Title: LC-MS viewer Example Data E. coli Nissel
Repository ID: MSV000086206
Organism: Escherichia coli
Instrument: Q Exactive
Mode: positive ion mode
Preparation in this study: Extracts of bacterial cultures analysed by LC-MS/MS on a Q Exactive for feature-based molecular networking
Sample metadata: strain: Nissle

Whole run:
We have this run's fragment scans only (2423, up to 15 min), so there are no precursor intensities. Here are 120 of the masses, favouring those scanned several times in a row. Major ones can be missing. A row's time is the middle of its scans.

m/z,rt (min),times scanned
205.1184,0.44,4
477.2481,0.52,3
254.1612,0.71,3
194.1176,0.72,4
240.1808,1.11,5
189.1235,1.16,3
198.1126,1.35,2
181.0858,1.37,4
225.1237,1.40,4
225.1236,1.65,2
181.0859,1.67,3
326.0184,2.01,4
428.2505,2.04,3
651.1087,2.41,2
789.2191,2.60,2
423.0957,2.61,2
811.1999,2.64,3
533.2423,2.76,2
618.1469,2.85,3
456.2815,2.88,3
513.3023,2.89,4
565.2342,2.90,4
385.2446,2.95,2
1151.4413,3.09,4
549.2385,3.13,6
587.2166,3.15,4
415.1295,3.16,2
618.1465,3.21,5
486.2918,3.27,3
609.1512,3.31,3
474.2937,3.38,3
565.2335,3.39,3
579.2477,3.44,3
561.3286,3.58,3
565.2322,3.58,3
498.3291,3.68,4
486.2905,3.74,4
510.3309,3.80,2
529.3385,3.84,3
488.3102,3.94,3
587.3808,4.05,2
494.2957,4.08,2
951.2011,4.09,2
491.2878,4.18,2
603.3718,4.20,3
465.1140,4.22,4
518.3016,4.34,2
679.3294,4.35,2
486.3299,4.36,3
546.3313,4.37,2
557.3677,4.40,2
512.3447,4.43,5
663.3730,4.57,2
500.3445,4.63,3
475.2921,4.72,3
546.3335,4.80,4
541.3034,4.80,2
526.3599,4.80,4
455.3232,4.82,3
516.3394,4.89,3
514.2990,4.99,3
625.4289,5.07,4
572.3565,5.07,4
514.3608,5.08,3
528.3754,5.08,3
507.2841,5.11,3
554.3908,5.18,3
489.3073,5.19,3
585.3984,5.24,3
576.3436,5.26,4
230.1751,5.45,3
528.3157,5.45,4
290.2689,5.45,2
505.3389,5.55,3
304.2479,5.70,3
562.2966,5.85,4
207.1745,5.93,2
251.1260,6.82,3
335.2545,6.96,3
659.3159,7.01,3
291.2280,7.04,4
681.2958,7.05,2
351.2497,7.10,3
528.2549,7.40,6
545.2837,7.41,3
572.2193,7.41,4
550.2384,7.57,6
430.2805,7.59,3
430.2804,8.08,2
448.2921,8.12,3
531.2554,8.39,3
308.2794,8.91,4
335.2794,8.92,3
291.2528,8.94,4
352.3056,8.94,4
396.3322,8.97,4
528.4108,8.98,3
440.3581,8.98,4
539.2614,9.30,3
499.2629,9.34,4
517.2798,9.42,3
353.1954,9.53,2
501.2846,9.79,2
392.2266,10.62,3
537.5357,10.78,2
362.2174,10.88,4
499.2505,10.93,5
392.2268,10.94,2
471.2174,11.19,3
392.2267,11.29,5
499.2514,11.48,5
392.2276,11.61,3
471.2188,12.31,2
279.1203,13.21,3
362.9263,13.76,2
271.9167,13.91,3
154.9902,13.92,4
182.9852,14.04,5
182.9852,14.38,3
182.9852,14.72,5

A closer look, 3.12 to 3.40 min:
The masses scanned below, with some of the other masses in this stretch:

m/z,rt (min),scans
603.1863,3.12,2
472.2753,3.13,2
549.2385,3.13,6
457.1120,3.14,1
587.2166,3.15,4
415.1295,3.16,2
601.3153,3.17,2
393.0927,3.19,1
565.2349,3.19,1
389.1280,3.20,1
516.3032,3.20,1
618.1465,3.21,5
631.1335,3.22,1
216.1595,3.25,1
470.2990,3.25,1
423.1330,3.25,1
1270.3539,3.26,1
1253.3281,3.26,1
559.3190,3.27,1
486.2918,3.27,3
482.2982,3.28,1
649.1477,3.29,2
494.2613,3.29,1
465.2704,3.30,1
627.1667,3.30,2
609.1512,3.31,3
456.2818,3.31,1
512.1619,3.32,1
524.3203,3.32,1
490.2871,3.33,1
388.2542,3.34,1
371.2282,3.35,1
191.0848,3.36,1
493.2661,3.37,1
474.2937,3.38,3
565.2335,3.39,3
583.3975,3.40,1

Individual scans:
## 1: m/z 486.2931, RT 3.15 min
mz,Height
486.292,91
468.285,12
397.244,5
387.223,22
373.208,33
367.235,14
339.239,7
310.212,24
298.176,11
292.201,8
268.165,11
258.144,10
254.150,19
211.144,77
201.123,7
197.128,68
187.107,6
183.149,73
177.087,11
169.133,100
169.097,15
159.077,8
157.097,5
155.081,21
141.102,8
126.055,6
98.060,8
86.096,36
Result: Likely formula C22H39N5O7 ([M+H]+, ion C22H40N5O7+). Estimated probability 0.93. Likely class: Polypeptides.
Assigned peaks: 86.096: C5H12N+; 98.060: C5H8NO+; 126.055: C6H8NO2+; 141.102: C7H13N2O+; 155.081: C7H11N2O2+; 157.097: C7H13N2O2+; 159.077: C6H11N2O3+; 169.097: C8H13N2O2+; 169.133: C9H17N2O+; 177.087: C6H13N2O4+; 183.149: C10H19N2O+; 187.107: C8H15N2O3+; 197.128: C10H17N2O2+; 201.123: C9H17N2O3+; 211.144: C11H19N2O2+; 254.150: C12H20N3O3+; 268.165: C13H22N3O3+; 292.201: C16H26N3O2+; 298.176: C14H24N3O4+; 310.212: C16H28N3O3+; 367.235: C18H31N4O4+; 373.208: C16H29N4O6+; 387.223: C17H31N4O6+; 397.244: C19H33N4O5+; 486.292: precursor

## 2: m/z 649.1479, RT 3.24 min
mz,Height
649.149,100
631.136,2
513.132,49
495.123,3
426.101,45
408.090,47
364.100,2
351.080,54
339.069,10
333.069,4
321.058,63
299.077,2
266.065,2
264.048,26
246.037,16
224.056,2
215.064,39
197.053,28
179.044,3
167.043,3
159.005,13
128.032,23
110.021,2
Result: Likely formula C26H30N2O16 ([M+Na]+, ion C26H30N2NaO16+). Estimated probability 0.98.
Candidates for C26H30N2O16 [M+Na]+, with the chance of each: O=C(NC(COC(=O)C(CO)NC(=O)c1cc(C2OC(CO)C(O)C(O)C2O)cc(O)c1O)C(=O)O)c1cccc(O)c1O: 0.10; O=C(NC(COC(=O)C(CO)NC(=O)c1cccc(O)c1O)C(=O)O)c1cc(C2OC(CO)C(O)C(O)C2O)cc(O)c1O: 0.07; not listed: 0.83
Assigned peaks: 128.032: C3H7NNaO3+; 159.005: C7H4NaO3+; 197.053: C6H10N2NaO4+; 215.064: C6H12N2NaO5+; 246.037: C10H9NNaO5+; 264.048: C10H11NNaO6+; 321.058: C13H14NaO8+; 339.069: C13H16NaO9+; 351.080: C13H16N2NaO8+; 408.090: C16H19NNaO10+; 426.101: C16H21NNaO11+; 513.132: C19H26N2NaO13+; 649.149: precursor

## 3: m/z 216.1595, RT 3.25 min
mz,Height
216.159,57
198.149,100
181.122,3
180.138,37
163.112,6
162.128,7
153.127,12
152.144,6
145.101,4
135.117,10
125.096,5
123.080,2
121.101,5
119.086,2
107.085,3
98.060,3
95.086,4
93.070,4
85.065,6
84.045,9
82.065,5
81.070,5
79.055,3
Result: Likely formula C11H21NO3 ([M+H]+, ion C11H22NO3+). Estimated probability 0.93.
Assigned peaks: 81.070: C6H9+; 82.065: C5H8N+; 84.045: C4H6NO+; 85.065: C5H9O+; 121.101: C9H13+; 125.096: C8H13O+; 135.117: C10H15+; 152.144: C10H18N+; 153.127: C10H17O+; 162.128: C11H16N+; 163.112: C11H15O+; 180.138: C11H18NO+; 198.149: C11H20NO2+; 216.159: precursor

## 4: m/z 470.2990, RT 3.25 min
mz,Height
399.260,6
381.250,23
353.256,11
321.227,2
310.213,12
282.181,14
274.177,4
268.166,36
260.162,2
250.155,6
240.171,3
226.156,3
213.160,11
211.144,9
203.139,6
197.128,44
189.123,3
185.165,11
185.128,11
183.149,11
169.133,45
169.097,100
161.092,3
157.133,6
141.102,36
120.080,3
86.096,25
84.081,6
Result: Likely formula C22H39N5O6 ([M+H]+, ion C22H40N5O6+). Estimated probability 0.91. Likely class: Polypeptides.
Assigned peaks: 84.081: C5H10N+; 86.096: C5H12N+; 141.102: C7H13N2O+; 157.133: C8H17N2O+; 169.097: C8H13N2O2+; 169.133: C9H17N2O+; 183.149: C10H19N2O+; 185.128: C9H17N2O2+; 185.165: C10H21N2O+; 197.128: C10H17N2O2+; 203.139: C9H19N2O3+; 211.144: C11H19N2O2+; 213.160: C11H21N2O2+; 250.155: C13H20N3O2+; 268.166: C13H22N3O3+; 282.181: C14H24N3O3+; 310.213: C16H28N3O3+; 381.250: C19H33N4O4+; 399.260: C19H35N4O5+

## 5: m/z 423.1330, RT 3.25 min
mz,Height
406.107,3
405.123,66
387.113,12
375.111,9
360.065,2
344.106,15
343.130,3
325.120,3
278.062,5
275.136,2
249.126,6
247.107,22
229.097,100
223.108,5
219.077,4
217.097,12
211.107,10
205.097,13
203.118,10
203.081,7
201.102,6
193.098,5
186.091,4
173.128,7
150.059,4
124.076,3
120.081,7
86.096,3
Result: Best ion formula, uncertain: C18H23N4O6S+. Estimated probability 0.60.
Assigned peaks: 120.081: C8H10N+; 173.128: C8H17N2O2+; 186.091: C12H12NO+; 201.102: C12H13N2O+; 203.081: C11H11N2O2+; 203.118: C12H15N2O+; 205.097: C11H13N2O2+; 211.107: C10H15N2O3+; 217.097: C12H13N2O2+; 219.077: C11H11N2O3+; 223.108: C11H15N2O3+; 247.107: C13H15N2O3+; 344.106: C17H18N3O3S+; 375.111: C17H19N4O4S+; 387.113: C18H19N4O4S+; 405.123: C18H21N4O5S+

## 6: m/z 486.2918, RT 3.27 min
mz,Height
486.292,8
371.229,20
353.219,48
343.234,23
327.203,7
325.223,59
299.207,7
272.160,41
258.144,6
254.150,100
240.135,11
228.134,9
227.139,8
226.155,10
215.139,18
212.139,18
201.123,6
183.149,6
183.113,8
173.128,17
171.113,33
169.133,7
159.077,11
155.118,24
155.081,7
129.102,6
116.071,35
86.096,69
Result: Likely formula C22H39N5O7 ([M+H]+, ion C22H40N5O7+). A better scan would help confirm this. Estimated probability 0.85.
Assigned peaks: 86.096: C5H12N+; 116.071: C5H10NO2+; 129.102: C6H13N2O+; 155.081: C7H11N2O2+; 155.118: C8H15N2O+; 159.077: C6H11N2O3+; 169.133: C9H17N2O+; 171.113: C8H15N2O2+; 173.128: C8H17N2O2+; 183.113: C9H15N2O2+; 183.149: C10H19N2O+; 201.123: C9H17N2O3+; 212.139: C10H18N3O2+; 215.139: C10H19N2O3+; 226.155: C11H20N3O2+; 227.139: C11H19N2O3+; 228.134: C10H18N3O3+; 240.135: C13H20O4+•; 254.150: C12H20N3O3+; 258.144: C11H20N3O4+; 272.160: C12H22N3O4+; 299.207: C14H27N4O3+; 327.203: C15H27N4O4+; 343.234: C16H31N4O4+; 353.219: C17H29N4O4+; 371.229: C17H31N4O5+; 486.292: precursor

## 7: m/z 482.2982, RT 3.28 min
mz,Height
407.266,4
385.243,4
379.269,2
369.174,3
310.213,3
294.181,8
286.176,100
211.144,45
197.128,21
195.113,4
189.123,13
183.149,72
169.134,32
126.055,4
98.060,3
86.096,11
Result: Likely formula C23H39N5O6 ([M+H]+, ion C23H40N5O6+). Estimated probability 0.99.
Candidates for C23H39N5O6 [M+H]+, with the chance of each: CC(C)CC(NC(=O)C1CCCN1C(=O)C(NC(=O)C1CCCN1)C(C)C)C(=O)NCC(=O)O (in silico): 0.12; CCC(C)C(NC(=O)C1CCCN1C(=O)C(NC(=O)C1CCCN1)C(C)C)C(=O)NCC(=O)O (in silico): 0.07; not listed: 0.81
Assigned peaks: 86.096: C5H12N+; 169.134: C9H17N2O+; 183.149: C10H19N2O+; 189.123: C8H17N2O3+; 197.128: C10H17N2O2+; 211.144: C11H19N2O2+; 286.176: C13H24N3O4+; 294.181: C15H24N3O3+; 407.266: C21H35N4O4+

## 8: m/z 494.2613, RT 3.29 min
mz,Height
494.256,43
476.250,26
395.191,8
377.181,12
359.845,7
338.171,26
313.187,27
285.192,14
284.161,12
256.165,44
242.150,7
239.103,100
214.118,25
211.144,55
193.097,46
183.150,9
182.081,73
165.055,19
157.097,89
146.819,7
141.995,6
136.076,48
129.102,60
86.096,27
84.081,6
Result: Precursor loses H2O to 476.250. Small ions: 157.097 C7H13N2O2+, 136.076 C8H10NO+, 129.102 C6H13N2O+, 86.096 C5H12N+, 84.081 C5H10N+. Commonly read as 136.076 (tyrosine immonium), 86.096 (leucine or isoleucine immonium), though other structures fit. Formula candidates: C23H36N5O7+ 0.47.

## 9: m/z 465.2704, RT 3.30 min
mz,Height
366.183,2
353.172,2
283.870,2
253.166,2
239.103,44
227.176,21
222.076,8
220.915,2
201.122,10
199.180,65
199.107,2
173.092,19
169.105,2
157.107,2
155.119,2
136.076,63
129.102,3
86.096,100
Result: The ion is C23H37N4O6+. Estimated probability 1.00.
Assigned peaks: 86.096: C5H12N+; 136.076: C8H10NO+; 173.092: C7H13N2O3+; 199.180: C11H23N2O+; 222.076: C11H12NO4+; 227.176: C12H23N2O2+; 239.103: C11H15N2O4+

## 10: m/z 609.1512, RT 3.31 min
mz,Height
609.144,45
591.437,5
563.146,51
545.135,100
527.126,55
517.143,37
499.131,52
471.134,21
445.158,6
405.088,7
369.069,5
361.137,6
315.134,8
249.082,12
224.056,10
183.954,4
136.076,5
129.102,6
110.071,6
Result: Precursor loses CH2O2 to 563.146, CH2O2 + H2O to 545.135. Small ions: 136.076 C8H10NO+, 129.102 C6H13N2O+, 110.071 C5H8N3+.

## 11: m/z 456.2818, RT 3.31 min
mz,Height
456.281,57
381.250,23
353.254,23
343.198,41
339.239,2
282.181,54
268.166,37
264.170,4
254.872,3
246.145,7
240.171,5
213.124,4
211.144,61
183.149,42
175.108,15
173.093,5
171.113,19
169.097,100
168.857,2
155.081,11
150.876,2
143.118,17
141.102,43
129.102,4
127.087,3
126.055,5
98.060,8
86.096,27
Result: Likely formula C21H37N5O6 ([M+H]+, ion C21H38N5O6+). Estimated probability 0.99.
Assigned peaks: 86.096: C5H12N+; 98.060: C5H8NO+; 126.055: C6H8NO2+; 129.102: C6H13N2O+; 141.102: C7H13N2O+; 143.118: C7H15N2O+; 155.081: C7H11N2O2+; 169.097: C8H13N2O2+; 171.113: C8H15N2O2+; 173.093: C7H13N2O3+; 175.108: C7H15N2O3+; 183.149: C10H19N2O+; 211.144: C11H19N2O2+; 240.171: C12H22N3O2+; 246.145: C10H20N3O4+; 268.166: C13H22N3O3+; 282.181: C14H24N3O3+; 343.198: C15H27N4O5+; 353.254: C18H33N4O3+; 381.250: C19H33N4O4+; 456.281: precursor

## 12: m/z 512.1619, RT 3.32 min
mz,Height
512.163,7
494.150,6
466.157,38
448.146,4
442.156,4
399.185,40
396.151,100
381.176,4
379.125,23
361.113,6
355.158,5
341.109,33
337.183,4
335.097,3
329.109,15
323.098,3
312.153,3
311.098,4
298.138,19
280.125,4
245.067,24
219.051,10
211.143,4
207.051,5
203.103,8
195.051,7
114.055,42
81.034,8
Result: Precursor loses CH2O2 to 466.157. Small ions: 114.055 C5H8NO2+, 81.034 C5H5O+.

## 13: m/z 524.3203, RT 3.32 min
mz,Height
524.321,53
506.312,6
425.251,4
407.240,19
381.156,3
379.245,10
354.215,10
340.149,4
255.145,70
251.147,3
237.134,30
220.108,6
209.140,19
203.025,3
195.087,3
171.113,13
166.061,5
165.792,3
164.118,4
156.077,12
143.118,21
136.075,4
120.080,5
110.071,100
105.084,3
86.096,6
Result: Small ions: 171.113 C8H15N2O2+, 156.077 C6H10N3O2+, 110.071 C5H8N3+, 86.096 C5H12N+. Commonly read as 110.071 (histidine immonium), though other structures fit.

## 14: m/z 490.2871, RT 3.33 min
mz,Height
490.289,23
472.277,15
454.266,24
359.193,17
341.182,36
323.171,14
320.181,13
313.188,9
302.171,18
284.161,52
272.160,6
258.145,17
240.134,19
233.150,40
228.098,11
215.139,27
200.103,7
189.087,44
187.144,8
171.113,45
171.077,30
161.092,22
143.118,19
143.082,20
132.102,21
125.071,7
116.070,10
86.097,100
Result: Likely formula C21H39N5O8 ([M+H]+, ion C21H40N5O8+). Estimated probability 0.99.
Assigned peaks: 86.097: C5H12N+; 116.070: C5H10NO2+; 125.071: C6H9N2O+; 132.102: C6H14NO2+; 143.082: C6H11N2O2+; 143.118: C7H15N2O+; 161.092: C6H13N2O3+; 171.077: C7H11N2O3+; 171.113: C8H15N2O2+; 187.144: C9H19N2O2+; 189.087: C7H13N2O4+; 200.103: C8H14N3O3+; 215.139: C10H19N2O3+; 228.098: C9H14N3O4+; 233.150: C10H21N2O4+; 240.134: C11H18N3O3+; 258.145: C11H20N3O4+; 272.160: C12H22N3O4+; 284.161: C13H22N3O4+; 302.171: C13H24N3O5+; 313.188: C14H25N4O4+; 320.181: C13H26N3O6+; 323.171: C14H27O8+; 341.182: C15H25N4O5+; 359.193: C15H27N4O6+; 454.266: C21H36N5O6+; 472.277: C21H38N5O7+; 490.289: precursor

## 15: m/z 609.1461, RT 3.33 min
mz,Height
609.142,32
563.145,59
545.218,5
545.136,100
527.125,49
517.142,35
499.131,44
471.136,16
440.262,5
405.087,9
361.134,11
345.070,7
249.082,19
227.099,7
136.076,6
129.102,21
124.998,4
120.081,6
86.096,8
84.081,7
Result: Small ions: 136.076 C8H10NO+, 129.102 C6H13N2O+, 120.081 C8H10N+, 86.096 C5H12N+, 84.081 C5H10N+.

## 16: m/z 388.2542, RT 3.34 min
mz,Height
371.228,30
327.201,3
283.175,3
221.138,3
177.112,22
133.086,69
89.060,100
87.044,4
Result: Octaethylene glycol, OCCOCCOCCOCCOCCOCCOCCOCCO; C16H34O9, [M+NH4]+. No standard was run. Estimated probability 0.92.
Candidates for C16H34O9 [M+NH4]+, with the chance of each: Octaethylene glycol, OCCOCCOCCOCCOCCOCCOCCOCCO: 0.92; not listed: 0.08
Assigned peaks: 89.060: C4H9O2+ (*CCOCCO); 133.086: C6H13O3+ (*CCOCCOCCO); 177.112: C8H17O4+ (*CCOCCOCCOCCO); 371.228: C16H35O9+

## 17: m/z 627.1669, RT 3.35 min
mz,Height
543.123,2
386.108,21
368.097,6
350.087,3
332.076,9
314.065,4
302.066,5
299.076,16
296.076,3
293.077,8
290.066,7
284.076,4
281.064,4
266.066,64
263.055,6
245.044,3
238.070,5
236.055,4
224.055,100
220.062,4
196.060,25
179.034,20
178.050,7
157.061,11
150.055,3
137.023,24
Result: Elutes with scan 2, and together they fit one molecule, C26H30N2O16, as [M+Na]+ there and [M+H]+ here. That would make the ion C26H31N2O16+.
Candidates for C26H30N2O16 [M+H]+, with the chance of each: O=C(NC(COC(=O)C(CO)NC(=O)c1cccc(O)c1O)C(=O)O)c1cc(C2OC(CO)C(O)C(O)C2O)cc(O)c1O: 0.20; O=C(NC(COC(=O)C(CO)NC(=O)c1cc(C2OC(CO)C(O)C(O)C2O)cc(O)c1O)C(=O)O)c1cccc(O)c1O: 0.12; not listed: 0.68
Assigned peaks: 137.023: C7H5O3+; 157.061: C6H9N2O3+; 178.050: C9H8NO3+; 179.034: C9H7O4+; 196.060: C9H10NO4+; 224.055: C10H10NO5+; 236.055: C11H10NO5+; 238.070: C11H12NO5+; 263.055: C13H11O6+; 266.066: C12H12NO6+; 290.066: C14H12NO6+; 293.077: C13H13N2O6+; 299.076: C13H15O8+; 302.066: C15H12NO6+; 314.065: C16H12NO6+; 332.076: C16H14NO7+; 368.097: C16H18NO9+; 386.108: C16H20NO10+

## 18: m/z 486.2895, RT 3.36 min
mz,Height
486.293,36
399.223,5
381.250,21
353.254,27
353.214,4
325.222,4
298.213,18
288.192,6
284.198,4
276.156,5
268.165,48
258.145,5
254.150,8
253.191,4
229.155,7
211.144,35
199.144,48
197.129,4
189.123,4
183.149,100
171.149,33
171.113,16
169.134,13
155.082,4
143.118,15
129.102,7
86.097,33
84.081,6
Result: Small ions: 171.149 C9H19N2O+, 171.113 C8H15N2O2+, 169.134 C9H17N2O+, 143.118 C7H15N2O+, 129.102 C6H13N2O+, 86.097 C5H12N+, 84.081 C5H10N+. Commonly read as 86.097 (leucine or isoleucine immonium), though other structures fit. Formula candidates: C20H41N5NaO7+ 0.16.

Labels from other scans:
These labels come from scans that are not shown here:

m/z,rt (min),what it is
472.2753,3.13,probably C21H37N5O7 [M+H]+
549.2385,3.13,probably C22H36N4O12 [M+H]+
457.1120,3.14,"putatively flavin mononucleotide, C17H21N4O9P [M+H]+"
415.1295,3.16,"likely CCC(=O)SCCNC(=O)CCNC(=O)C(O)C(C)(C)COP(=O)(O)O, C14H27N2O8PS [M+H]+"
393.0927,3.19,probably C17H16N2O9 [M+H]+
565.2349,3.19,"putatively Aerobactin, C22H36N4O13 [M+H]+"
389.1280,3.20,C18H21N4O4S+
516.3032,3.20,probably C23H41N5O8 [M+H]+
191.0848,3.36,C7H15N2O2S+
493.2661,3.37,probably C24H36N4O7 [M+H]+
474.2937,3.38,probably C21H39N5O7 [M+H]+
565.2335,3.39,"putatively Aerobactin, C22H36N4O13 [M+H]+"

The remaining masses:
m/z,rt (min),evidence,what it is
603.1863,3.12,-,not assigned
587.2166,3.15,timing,probably [M+Na]+ of the molecule that gives 565.2349 (putatively Aerobactin)
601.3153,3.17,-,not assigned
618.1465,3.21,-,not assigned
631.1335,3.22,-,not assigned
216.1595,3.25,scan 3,probably C11H21NO3 [M+H]+
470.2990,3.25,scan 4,probably C22H39N5O6 [M+H]+
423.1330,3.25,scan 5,tentatively C18H23N4O6S+
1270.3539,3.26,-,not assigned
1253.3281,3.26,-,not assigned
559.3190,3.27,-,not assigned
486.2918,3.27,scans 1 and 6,probably C22H39N5O7 [M+H]+
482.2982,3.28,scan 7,probably C23H39N5O6 [M+H]+
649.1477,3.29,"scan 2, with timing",probably [M+Na]+ of the molecule that gives 627.1667 (C26H30N2O16)
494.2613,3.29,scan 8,not assigned
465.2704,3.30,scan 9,C23H37N4O6+
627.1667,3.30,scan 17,probably C26H30N2O16 [M+H]+
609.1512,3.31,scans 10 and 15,not assigned
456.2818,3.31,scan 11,probably C21H37N5O6 [M+H]+
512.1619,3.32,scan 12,not assigned
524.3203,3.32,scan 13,not assigned
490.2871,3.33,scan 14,probably C21H39N5O8 [M+H]+
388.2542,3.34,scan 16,"Octaethylene glycol, C16H34O9 [M+NH4]+, usually a lab contaminant"
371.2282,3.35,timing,"probably [M+H]+ of the molecule that gives 388.2542 (Octaethylene glycol), usually a lab contaminant"
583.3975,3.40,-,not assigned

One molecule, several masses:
- At 3.19 min, 2 masses probably come from one molecule, putatively Aerobactin (C22H36N4O13): 565.2349 [M+H]+ and 587.2166 [M+Na]+.
- At 3.30 min, 2 masses probably come from one molecule, C26H30N2O16: 627.1667 [M+H]+ and 649.1477 [M+Na]+.
- At 3.34 min, 2 masses probably come from one molecule, Octaethylene glycol (C16H34O9), usually a lab contaminant: 388.2542 [M+NH4]+ and 371.2282 [M+H]+.